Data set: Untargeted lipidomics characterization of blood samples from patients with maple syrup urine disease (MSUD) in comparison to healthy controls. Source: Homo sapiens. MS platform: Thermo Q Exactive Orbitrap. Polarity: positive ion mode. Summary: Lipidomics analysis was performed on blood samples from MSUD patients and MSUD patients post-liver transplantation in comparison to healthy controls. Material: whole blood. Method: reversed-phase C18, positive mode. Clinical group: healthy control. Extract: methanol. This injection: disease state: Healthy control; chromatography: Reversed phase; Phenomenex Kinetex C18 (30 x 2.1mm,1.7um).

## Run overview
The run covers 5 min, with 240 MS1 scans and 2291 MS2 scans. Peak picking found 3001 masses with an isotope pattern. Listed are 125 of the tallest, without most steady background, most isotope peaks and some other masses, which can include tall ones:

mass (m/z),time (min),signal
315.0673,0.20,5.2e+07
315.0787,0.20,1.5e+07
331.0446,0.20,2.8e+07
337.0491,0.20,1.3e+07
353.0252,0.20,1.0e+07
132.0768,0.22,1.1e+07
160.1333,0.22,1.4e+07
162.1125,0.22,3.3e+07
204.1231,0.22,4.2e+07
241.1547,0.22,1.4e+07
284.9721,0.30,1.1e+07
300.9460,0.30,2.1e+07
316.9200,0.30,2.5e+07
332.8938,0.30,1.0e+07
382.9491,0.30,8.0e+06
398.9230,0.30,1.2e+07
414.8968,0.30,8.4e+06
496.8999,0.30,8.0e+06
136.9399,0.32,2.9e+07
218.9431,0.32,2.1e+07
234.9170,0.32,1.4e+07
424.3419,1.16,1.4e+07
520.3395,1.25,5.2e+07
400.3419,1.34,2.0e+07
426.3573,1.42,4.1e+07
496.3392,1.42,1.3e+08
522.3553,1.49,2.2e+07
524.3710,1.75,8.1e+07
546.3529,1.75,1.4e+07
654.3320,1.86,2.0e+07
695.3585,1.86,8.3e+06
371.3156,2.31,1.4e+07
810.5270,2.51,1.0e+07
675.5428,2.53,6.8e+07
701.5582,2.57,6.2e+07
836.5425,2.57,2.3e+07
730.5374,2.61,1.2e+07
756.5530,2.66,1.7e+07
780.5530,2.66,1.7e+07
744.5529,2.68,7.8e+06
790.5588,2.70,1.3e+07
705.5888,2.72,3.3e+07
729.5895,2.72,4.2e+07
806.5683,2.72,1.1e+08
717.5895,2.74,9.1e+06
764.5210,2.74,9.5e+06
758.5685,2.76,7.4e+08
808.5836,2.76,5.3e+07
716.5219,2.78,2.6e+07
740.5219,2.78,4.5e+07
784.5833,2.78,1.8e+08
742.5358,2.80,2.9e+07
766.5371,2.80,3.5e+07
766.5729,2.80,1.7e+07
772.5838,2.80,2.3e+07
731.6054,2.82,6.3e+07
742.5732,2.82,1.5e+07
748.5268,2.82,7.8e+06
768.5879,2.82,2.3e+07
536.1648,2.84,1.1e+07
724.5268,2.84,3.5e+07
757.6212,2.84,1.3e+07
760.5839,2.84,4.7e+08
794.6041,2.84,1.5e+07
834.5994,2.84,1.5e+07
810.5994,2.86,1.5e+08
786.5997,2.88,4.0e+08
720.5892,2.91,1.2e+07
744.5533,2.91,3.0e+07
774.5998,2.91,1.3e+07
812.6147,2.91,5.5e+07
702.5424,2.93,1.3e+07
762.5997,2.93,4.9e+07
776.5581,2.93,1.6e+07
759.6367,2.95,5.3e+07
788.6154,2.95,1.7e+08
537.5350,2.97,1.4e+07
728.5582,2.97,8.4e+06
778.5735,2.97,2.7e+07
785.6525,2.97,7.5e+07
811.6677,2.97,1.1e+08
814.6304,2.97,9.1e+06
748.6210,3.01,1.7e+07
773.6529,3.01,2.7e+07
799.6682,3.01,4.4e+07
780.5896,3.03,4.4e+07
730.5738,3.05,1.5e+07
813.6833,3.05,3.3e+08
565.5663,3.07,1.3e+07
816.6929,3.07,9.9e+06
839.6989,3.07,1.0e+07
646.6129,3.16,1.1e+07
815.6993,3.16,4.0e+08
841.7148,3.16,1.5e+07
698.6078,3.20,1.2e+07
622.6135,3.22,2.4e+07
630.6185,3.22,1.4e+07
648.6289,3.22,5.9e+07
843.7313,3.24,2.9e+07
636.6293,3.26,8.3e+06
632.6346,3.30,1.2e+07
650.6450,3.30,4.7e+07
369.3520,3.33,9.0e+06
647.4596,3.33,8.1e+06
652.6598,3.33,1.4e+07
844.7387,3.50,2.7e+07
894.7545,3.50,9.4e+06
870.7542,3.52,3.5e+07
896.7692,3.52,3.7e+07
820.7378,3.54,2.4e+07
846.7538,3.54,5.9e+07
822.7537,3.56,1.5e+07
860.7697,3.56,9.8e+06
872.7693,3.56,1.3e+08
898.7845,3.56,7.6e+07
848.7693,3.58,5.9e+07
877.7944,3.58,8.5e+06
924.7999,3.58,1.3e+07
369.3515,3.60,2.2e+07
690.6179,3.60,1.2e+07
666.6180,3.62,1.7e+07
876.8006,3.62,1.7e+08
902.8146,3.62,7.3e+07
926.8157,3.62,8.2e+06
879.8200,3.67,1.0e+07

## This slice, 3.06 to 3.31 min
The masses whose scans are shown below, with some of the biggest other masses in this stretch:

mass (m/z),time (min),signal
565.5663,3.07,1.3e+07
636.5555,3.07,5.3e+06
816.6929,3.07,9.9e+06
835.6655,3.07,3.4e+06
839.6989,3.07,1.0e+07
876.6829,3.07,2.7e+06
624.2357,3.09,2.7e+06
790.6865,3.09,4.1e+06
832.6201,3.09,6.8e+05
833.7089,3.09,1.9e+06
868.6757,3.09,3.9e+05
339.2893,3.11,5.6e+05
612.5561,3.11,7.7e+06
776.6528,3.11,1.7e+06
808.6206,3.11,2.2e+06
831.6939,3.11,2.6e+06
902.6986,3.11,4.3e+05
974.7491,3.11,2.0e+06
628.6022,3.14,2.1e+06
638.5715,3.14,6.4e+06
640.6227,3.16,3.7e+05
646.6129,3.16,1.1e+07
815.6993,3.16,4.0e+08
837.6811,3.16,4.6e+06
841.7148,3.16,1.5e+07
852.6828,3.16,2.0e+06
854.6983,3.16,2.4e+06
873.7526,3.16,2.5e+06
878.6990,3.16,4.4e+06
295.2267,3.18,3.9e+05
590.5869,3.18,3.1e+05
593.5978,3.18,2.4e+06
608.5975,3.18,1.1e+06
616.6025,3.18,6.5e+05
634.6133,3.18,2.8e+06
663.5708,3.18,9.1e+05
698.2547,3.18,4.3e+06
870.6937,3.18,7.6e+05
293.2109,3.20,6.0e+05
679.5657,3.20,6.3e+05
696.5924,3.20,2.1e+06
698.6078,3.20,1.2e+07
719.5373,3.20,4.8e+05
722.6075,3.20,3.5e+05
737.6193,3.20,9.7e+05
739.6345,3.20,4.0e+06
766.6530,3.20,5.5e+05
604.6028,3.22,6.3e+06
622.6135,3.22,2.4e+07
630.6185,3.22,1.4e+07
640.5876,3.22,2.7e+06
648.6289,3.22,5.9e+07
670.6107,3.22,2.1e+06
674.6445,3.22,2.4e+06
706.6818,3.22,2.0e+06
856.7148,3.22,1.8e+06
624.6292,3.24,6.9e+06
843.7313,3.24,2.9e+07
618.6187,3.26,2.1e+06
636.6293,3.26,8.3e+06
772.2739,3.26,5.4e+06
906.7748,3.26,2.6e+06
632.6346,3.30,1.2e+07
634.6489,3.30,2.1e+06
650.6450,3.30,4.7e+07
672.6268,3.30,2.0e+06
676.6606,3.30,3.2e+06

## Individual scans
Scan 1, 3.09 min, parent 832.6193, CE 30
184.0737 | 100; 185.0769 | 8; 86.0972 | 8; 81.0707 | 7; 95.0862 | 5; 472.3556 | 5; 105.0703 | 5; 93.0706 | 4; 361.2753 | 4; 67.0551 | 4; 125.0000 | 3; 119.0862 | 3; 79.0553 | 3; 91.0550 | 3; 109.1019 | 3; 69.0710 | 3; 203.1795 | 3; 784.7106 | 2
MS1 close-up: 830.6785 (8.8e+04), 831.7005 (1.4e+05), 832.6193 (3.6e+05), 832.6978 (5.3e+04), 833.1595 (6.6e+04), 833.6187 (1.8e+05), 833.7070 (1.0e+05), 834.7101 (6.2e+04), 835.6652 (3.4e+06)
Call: Best ion formula, uncertain: C49H87NO7P+. Confidence 0.68.
Annotated peaks:
  81.0707 C6H9+
  86.0972 C5H12N+
  95.0862 C7H11+
  105.0703 C8H9+
  184.0737 C5H15NO4P+

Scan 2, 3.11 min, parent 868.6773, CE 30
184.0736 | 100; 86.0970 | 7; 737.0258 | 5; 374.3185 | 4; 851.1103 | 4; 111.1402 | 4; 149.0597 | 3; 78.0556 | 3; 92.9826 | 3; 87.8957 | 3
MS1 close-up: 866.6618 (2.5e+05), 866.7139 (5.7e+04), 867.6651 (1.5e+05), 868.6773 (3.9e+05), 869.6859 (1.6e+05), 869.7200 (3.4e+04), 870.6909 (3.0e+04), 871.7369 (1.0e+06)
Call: Lipid: PC 42:3 (C50H94NO8P, [M+H]+).
Annotated peaks:
  86.0970 C5H12N+
  184.0736 C5H15NO4P+

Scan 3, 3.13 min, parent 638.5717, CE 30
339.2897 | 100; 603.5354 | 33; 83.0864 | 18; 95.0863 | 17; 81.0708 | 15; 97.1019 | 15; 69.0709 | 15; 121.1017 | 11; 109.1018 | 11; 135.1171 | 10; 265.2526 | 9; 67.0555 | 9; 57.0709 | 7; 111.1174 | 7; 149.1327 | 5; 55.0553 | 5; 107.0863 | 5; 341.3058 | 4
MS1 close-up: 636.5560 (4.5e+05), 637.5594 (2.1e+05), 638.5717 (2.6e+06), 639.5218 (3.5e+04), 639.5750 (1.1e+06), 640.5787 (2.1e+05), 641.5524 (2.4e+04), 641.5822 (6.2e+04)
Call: Fragments are those of a diacylglycerol. Mass fits DG 18:1_18:1, C39H72O5, as [M+NH4]+. Chain lengths come from the fragments; sn-positions and double-bond positions are open.
Annotated peaks:
  55.0553 C4H7+
  57.0709 C4H9+
  67.0555 C5H7+
  69.0709 C5H9+
  81.0708 C6H9+
  83.0864 C6H11+
  95.0863 C7H11+
  97.1019 C7H13+
  107.0863 C8H11+
  109.1018 C8H13+
  111.1174 C8H15+
  121.1017 C9H13+
  135.1171 C10H15+
  149.1327 C11H17+
  341.3058 C21H41O3+

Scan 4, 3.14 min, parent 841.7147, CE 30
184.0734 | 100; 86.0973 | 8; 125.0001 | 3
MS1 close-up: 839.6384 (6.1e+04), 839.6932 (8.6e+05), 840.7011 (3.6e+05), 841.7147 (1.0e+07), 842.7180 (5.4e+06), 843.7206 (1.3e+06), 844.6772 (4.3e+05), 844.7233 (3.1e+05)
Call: sphingomyelin; SM 44:2;O2; C49H97N2O6P; [M+H]+. Only the total of carbons and double bonds is known.
Annotated peaks:
  86.0973 C5H12N+
  184.0734 C5H15NO4P+

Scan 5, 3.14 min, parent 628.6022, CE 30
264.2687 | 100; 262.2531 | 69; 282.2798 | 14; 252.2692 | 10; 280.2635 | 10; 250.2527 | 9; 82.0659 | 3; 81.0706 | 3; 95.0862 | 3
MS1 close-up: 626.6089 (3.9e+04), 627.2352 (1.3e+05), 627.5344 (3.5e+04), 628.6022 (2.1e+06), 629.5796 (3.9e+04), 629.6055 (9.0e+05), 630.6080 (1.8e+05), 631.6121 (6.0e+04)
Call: Level 3: Cer 42:3;O2 | C42H79NO3 | [M+H-H2O]+.
Annotated peaks:
  252.2692 C17H34N+
  282.2798 C18H36NO+

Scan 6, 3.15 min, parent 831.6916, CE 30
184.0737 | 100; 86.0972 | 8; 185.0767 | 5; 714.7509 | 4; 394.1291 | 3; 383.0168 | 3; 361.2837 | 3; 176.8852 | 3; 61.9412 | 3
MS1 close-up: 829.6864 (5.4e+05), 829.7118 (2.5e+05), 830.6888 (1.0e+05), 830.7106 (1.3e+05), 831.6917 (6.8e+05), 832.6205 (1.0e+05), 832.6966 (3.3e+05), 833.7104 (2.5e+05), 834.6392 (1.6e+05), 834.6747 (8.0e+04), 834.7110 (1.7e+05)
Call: C47H96N2O7P+; most likely C47H95N2O7P as [M+H]+. No structure assigned. This scan alone may not settle the call. Confidence 0.71.
Annotated peaks:
  86.0972 C5H12N+
  184.0737 C5H15NO4P+

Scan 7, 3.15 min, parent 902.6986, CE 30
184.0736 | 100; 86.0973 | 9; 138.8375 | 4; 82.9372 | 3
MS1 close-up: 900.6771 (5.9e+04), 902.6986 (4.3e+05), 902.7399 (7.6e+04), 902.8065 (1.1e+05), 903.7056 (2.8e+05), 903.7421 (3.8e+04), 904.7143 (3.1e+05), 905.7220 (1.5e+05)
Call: Probably PC O-46:7, C54H96NO7P, as [M+H]+. Confidence 0.81.
Annotated peaks:
  86.0973 C5H12N+
  184.0736 C5H15NO4P+

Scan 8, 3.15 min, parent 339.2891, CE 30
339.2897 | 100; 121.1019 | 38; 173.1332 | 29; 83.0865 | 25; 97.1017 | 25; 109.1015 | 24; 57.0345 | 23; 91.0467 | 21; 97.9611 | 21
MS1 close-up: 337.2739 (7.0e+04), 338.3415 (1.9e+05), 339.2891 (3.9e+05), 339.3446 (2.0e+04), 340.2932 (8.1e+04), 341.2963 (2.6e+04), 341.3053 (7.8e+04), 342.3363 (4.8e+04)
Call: Ion formula C21H39O3+; adduct and structure open. May be an in-source fragment. Confidence 1.00.
Annotated peaks:
  57.0345 C3H5O+
  83.0865 C6H11+
  97.1017 C7H13+
  109.1015 C8H13+
  121.1019 C9H13+
  173.1332 C13H17+
  339.2897 C21H39O3+ (precursor)

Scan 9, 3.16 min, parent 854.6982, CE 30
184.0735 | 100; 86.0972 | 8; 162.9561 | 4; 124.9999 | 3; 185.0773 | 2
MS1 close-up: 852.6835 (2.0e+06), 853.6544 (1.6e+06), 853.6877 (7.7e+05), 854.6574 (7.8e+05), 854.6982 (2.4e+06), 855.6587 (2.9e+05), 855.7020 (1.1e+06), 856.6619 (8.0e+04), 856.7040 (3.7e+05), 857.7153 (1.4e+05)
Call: [M+H]+ of PC O-42:3, C50H96NO7P (rule-based lipid annotation). Sum composition; the individual chains are not resolved.
Annotated peaks:
  86.0972 C5H12N+
  184.0735 C5H15NO4P+

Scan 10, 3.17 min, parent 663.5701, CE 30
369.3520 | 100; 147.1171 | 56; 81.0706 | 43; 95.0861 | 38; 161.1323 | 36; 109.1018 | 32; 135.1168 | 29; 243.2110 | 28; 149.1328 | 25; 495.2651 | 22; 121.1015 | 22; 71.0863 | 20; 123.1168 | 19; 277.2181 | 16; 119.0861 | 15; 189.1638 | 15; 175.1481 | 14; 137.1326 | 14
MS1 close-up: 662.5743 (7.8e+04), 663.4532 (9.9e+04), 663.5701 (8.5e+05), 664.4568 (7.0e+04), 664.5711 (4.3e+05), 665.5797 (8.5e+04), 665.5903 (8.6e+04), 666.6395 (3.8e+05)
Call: Ion formula C45H75O3+; adduct and structure open. Confidence 0.97. Likely class: Steroids and steroid derivatives.
Annotated peaks:
  71.0863 C5H11+
  81.0706 C6H9+
  95.0861 C7H11+
  109.1018 C8H13+
  119.0861 C9H11+
  121.1015 C9H13+
  123.1168 C9H15+
  135.1168 C10H15+
  137.1326 C10H17+
  147.1171 C11H15+
  149.1328 C11H17+
  277.2181 C18H29O2+

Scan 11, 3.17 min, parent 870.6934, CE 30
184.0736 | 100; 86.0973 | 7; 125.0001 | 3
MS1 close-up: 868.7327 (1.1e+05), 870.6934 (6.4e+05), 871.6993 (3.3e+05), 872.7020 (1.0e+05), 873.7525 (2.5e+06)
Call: C50H97NO8P+; most likely C50H96NO8P as [M+H]+. No structure assigned. Confidence 0.98. Likely class: Glycerophospholipids.
Annotated peaks:
  86.0973 C5H12N+
  184.0736 C5H15NO4P+

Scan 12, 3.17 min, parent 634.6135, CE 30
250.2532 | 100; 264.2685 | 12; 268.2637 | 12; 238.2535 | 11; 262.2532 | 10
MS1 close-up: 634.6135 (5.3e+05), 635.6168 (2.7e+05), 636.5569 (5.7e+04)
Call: Ion formula C41H80NO3+; adduct and structure open.

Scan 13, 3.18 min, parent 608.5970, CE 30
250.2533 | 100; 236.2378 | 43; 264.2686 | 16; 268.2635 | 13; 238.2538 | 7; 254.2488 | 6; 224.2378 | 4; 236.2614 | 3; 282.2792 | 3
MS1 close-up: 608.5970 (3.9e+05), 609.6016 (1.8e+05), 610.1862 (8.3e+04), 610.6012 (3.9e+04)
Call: C39H78NO3+; most likely C39H77NO3 as [M+H]+. No structure assigned. Confidence 0.97. Likely class: Sphingolipids.
Annotated peaks:
  236.2378 C16H30N+
  238.2538 C16H32N+
  250.2533 C17H32N+
  254.2488 C16H32NO+

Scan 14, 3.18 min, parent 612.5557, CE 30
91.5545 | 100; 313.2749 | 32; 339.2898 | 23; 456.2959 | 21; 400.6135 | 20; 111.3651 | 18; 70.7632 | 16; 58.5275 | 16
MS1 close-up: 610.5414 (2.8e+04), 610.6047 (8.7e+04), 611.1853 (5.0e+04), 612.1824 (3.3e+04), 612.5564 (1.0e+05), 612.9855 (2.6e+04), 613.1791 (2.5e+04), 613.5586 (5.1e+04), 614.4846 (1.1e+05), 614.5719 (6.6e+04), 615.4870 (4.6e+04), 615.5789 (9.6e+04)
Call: Ion formula C37H74NO5+; adduct and structure open. Some main peaks are unassigned, so the spectrum may be mixed.

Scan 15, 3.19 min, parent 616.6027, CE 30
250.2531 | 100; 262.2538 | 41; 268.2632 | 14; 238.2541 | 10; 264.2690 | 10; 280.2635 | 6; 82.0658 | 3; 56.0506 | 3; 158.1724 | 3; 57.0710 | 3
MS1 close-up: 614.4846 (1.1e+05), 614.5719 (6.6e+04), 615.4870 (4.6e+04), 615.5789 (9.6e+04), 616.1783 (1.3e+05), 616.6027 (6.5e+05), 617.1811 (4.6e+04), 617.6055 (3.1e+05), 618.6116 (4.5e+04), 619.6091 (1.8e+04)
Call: Ion formula C41H78NO2+; adduct and structure open. This ion alone may not settle the call.

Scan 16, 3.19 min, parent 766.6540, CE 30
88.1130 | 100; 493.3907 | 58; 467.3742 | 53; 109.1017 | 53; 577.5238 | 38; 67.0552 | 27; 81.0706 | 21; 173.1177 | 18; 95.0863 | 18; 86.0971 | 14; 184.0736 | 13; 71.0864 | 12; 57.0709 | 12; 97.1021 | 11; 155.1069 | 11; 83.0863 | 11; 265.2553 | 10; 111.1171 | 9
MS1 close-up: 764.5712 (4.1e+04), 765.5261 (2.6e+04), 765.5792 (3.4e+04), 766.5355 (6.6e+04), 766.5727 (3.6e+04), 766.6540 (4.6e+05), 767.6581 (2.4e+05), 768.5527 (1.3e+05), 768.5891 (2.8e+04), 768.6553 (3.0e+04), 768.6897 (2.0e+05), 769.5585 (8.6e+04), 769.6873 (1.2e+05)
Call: Not annotated.

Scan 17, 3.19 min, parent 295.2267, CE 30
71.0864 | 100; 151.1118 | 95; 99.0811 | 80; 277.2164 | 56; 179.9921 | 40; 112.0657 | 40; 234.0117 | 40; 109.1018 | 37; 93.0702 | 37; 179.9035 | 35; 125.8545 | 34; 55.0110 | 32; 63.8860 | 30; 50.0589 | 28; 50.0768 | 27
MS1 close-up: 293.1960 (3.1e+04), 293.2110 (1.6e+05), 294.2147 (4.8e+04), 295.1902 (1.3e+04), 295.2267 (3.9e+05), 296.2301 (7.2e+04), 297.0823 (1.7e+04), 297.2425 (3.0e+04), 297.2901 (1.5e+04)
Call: Best ion formula, uncertain: C18H31O3+.

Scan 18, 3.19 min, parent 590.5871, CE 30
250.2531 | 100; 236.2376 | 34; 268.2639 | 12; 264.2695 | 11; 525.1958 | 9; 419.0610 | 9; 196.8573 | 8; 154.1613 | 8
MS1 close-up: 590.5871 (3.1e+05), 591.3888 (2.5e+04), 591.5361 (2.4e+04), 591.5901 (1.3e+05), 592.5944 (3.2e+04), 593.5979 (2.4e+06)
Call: Best ion formula, uncertain: C39H76NO2+.

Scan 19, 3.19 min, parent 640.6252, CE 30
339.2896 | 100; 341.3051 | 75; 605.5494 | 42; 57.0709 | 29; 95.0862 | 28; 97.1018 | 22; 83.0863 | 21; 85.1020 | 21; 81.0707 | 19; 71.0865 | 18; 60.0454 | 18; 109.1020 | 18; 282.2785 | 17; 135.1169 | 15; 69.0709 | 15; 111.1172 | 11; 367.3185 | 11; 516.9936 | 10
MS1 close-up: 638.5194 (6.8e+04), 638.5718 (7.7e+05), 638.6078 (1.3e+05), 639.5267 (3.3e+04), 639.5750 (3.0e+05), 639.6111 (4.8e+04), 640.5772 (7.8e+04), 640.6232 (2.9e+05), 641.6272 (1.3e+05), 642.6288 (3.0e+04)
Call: Unassigned.

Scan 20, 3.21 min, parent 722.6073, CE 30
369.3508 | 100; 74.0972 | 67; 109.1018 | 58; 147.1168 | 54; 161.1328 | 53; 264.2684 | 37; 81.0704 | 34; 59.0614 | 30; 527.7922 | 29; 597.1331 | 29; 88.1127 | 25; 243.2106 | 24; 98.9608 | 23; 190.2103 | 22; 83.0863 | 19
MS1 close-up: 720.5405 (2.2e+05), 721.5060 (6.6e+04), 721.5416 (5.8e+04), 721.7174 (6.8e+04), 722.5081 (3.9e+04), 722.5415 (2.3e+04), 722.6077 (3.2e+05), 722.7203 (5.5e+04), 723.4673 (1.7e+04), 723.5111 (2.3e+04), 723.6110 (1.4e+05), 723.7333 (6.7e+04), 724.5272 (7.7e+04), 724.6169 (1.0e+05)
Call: Best ion formula, uncertain: C47H80NO4+. Confidence 0.53.
Annotated peaks:
  81.0704 C6H9+
  83.0863 C6H11+
  109.1018 C8H13+
  147.1168 C11H15+
  161.1328 C12H17+

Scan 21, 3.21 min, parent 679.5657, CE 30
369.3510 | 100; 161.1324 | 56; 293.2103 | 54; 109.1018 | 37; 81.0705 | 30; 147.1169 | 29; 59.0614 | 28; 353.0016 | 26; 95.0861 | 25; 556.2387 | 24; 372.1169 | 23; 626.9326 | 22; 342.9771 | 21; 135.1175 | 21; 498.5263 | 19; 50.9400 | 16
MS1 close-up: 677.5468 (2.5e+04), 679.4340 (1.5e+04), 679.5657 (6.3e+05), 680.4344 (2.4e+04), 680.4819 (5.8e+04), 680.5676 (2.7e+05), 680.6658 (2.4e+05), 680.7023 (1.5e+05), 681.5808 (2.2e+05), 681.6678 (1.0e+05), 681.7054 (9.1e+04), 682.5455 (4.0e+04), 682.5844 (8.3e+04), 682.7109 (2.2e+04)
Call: Best ion formula, uncertain: C45H75O4+.

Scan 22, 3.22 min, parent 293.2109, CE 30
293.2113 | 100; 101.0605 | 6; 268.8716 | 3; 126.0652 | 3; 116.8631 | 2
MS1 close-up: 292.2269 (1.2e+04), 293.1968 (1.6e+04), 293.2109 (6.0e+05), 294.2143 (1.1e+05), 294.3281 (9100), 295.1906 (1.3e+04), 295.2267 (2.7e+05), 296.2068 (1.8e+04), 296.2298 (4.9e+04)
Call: Best ion formula, uncertain: C18H29O3+. This scan alone may not settle the call.

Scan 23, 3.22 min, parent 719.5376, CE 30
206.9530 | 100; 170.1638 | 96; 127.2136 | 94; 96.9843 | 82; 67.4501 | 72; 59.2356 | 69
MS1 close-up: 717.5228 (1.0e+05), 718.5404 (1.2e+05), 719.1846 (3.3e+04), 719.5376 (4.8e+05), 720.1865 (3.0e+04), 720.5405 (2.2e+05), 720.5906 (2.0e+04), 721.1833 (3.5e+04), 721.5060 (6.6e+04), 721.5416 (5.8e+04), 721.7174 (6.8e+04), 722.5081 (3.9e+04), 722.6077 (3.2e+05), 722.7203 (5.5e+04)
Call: Best ion formula, uncertain: C45H76KO4+. This ion alone may not settle the call. Some main peaks are unassigned, so the spectrum may be mixed.

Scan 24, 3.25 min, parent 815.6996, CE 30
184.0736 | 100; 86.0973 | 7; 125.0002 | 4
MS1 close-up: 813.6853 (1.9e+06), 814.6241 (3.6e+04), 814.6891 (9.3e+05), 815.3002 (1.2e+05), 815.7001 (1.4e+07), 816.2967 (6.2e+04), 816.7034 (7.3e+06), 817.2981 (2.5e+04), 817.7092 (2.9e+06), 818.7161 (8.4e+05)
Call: sphingomyelin; SM 42:1;O2; C47H95N2O6P; [M+H]+.
Annotated peaks:
  86.0973 C5H12N+
  184.0736 C5H15NO4P+

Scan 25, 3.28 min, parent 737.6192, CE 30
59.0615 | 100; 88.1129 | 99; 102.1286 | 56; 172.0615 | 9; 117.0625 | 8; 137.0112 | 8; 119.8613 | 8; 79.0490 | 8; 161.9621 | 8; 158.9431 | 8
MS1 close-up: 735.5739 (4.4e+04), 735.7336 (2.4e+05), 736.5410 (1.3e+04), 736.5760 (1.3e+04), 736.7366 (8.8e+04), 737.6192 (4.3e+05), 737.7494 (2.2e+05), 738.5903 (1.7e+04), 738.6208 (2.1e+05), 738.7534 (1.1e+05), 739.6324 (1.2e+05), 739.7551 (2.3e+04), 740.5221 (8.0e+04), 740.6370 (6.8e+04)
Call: Best ion formula, uncertain: C47H81N2O4+. This ion alone may not settle the call. Confidence 0.83.
Annotated peaks:
  59.0615 C2H7N2+
  88.1129 C5H14N+
  102.1286 C6H16N+
  172.0615 C7H10NO4+

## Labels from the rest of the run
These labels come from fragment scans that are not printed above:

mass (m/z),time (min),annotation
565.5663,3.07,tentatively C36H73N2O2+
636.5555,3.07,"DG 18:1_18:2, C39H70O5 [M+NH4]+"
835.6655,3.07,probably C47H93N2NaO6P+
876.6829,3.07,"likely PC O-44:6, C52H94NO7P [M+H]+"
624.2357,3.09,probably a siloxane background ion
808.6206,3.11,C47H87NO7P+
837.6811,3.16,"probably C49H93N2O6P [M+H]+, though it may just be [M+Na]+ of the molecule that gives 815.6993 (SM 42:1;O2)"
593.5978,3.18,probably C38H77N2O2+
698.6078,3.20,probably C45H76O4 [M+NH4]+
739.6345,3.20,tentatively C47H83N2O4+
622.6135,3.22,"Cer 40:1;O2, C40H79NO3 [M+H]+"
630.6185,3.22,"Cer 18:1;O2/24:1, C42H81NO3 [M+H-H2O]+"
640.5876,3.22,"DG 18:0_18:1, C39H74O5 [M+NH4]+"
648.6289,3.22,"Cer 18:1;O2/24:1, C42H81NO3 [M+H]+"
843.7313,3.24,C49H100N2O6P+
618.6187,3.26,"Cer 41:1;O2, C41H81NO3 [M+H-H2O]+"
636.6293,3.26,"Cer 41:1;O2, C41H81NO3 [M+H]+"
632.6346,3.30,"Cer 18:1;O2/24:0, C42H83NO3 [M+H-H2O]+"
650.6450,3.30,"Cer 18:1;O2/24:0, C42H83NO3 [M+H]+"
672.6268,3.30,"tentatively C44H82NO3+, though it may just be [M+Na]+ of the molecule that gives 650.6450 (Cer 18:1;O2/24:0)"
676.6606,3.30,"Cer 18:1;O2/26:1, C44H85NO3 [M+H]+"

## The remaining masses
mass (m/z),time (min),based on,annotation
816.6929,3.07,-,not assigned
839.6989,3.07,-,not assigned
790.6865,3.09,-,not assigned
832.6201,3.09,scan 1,tentatively C49H87NO7P+
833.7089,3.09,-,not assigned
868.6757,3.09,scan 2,"PC 42:3, C50H94NO8P [M+H]+"
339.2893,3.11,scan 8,C21H39O3+
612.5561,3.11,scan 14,probably C37H74NO5+ (the spectrum may be mixed)
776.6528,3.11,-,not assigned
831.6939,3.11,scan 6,probably C47H95N2O7P [M+H]+
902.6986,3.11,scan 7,"likely PC O-46:7, C54H96NO7P [M+H]+"
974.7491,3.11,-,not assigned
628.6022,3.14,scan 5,"Cer 42:3;O2, C42H79NO3 [M+H-H2O]+"
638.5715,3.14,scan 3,"DG 18:1_18:1, C39H72O5 [M+NH4]+"
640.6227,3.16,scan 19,not assigned
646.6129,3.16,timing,probably [M+H]+ of the molecule that gives 628.6022 (Cer 42:3;O2)
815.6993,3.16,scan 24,"SM 42:1;O2, C47H95N2O6P [M+H]+"
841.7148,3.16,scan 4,"SM 44:2;O2, C49H97N2O6P [M+H]+"
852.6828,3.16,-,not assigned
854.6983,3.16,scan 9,"PC O-42:3, C50H96NO7P [M+H]+"
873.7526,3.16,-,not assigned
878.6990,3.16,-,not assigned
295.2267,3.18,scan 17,tentatively C18H31O3+
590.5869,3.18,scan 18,tentatively C39H76NO2+
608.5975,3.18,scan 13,probably C39H77NO3 [M+H]+
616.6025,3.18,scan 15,probably C41H78NO2+
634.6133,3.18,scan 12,probably C41H80NO3+
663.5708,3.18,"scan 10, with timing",probably [M+H-H2O]+ of the molecule that gives 698.6078 (C45H76O4)
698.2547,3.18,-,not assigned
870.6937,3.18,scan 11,probably C50H96NO8P [M+H]+
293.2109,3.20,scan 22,tentatively C18H29O3+
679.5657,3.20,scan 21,tentatively C45H75O4+
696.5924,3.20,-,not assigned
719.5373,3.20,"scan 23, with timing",probably [M+K]+ of the molecule that gives 698.6078 (C45H76O4)
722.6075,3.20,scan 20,tentatively C47H80NO4+
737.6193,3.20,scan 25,tentatively C47H81N2O4+
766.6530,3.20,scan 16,not assigned
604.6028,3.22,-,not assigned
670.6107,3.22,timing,probably [M+Na]+ of the molecule that gives 648.6289 (Cer 18:1;O2/24:1)
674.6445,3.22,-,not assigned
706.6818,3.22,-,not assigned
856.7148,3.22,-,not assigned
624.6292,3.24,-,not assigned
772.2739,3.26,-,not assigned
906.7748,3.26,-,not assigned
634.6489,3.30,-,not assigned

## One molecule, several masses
- At 3.14 min, 2 masses probably come from one molecule, Cer 42:3;O2 (C42H79NO3): 628.6022 [M+H-H2O]+ and 646.6129 [M+H]+.
- At 3.20 min, 3 masses probably come from one molecule, C45H76O4: 698.6078 [M+NH4]+, 719.5373 [M+K]+ and 663.5708 [M+H-H2O]+.
- At 3.22 min, 2 masses probably come from one molecule, Cer 18:1;O2/24:1 (C42H81NO3): 648.6289 [M+H]+ and 670.6107 [M+Na]+.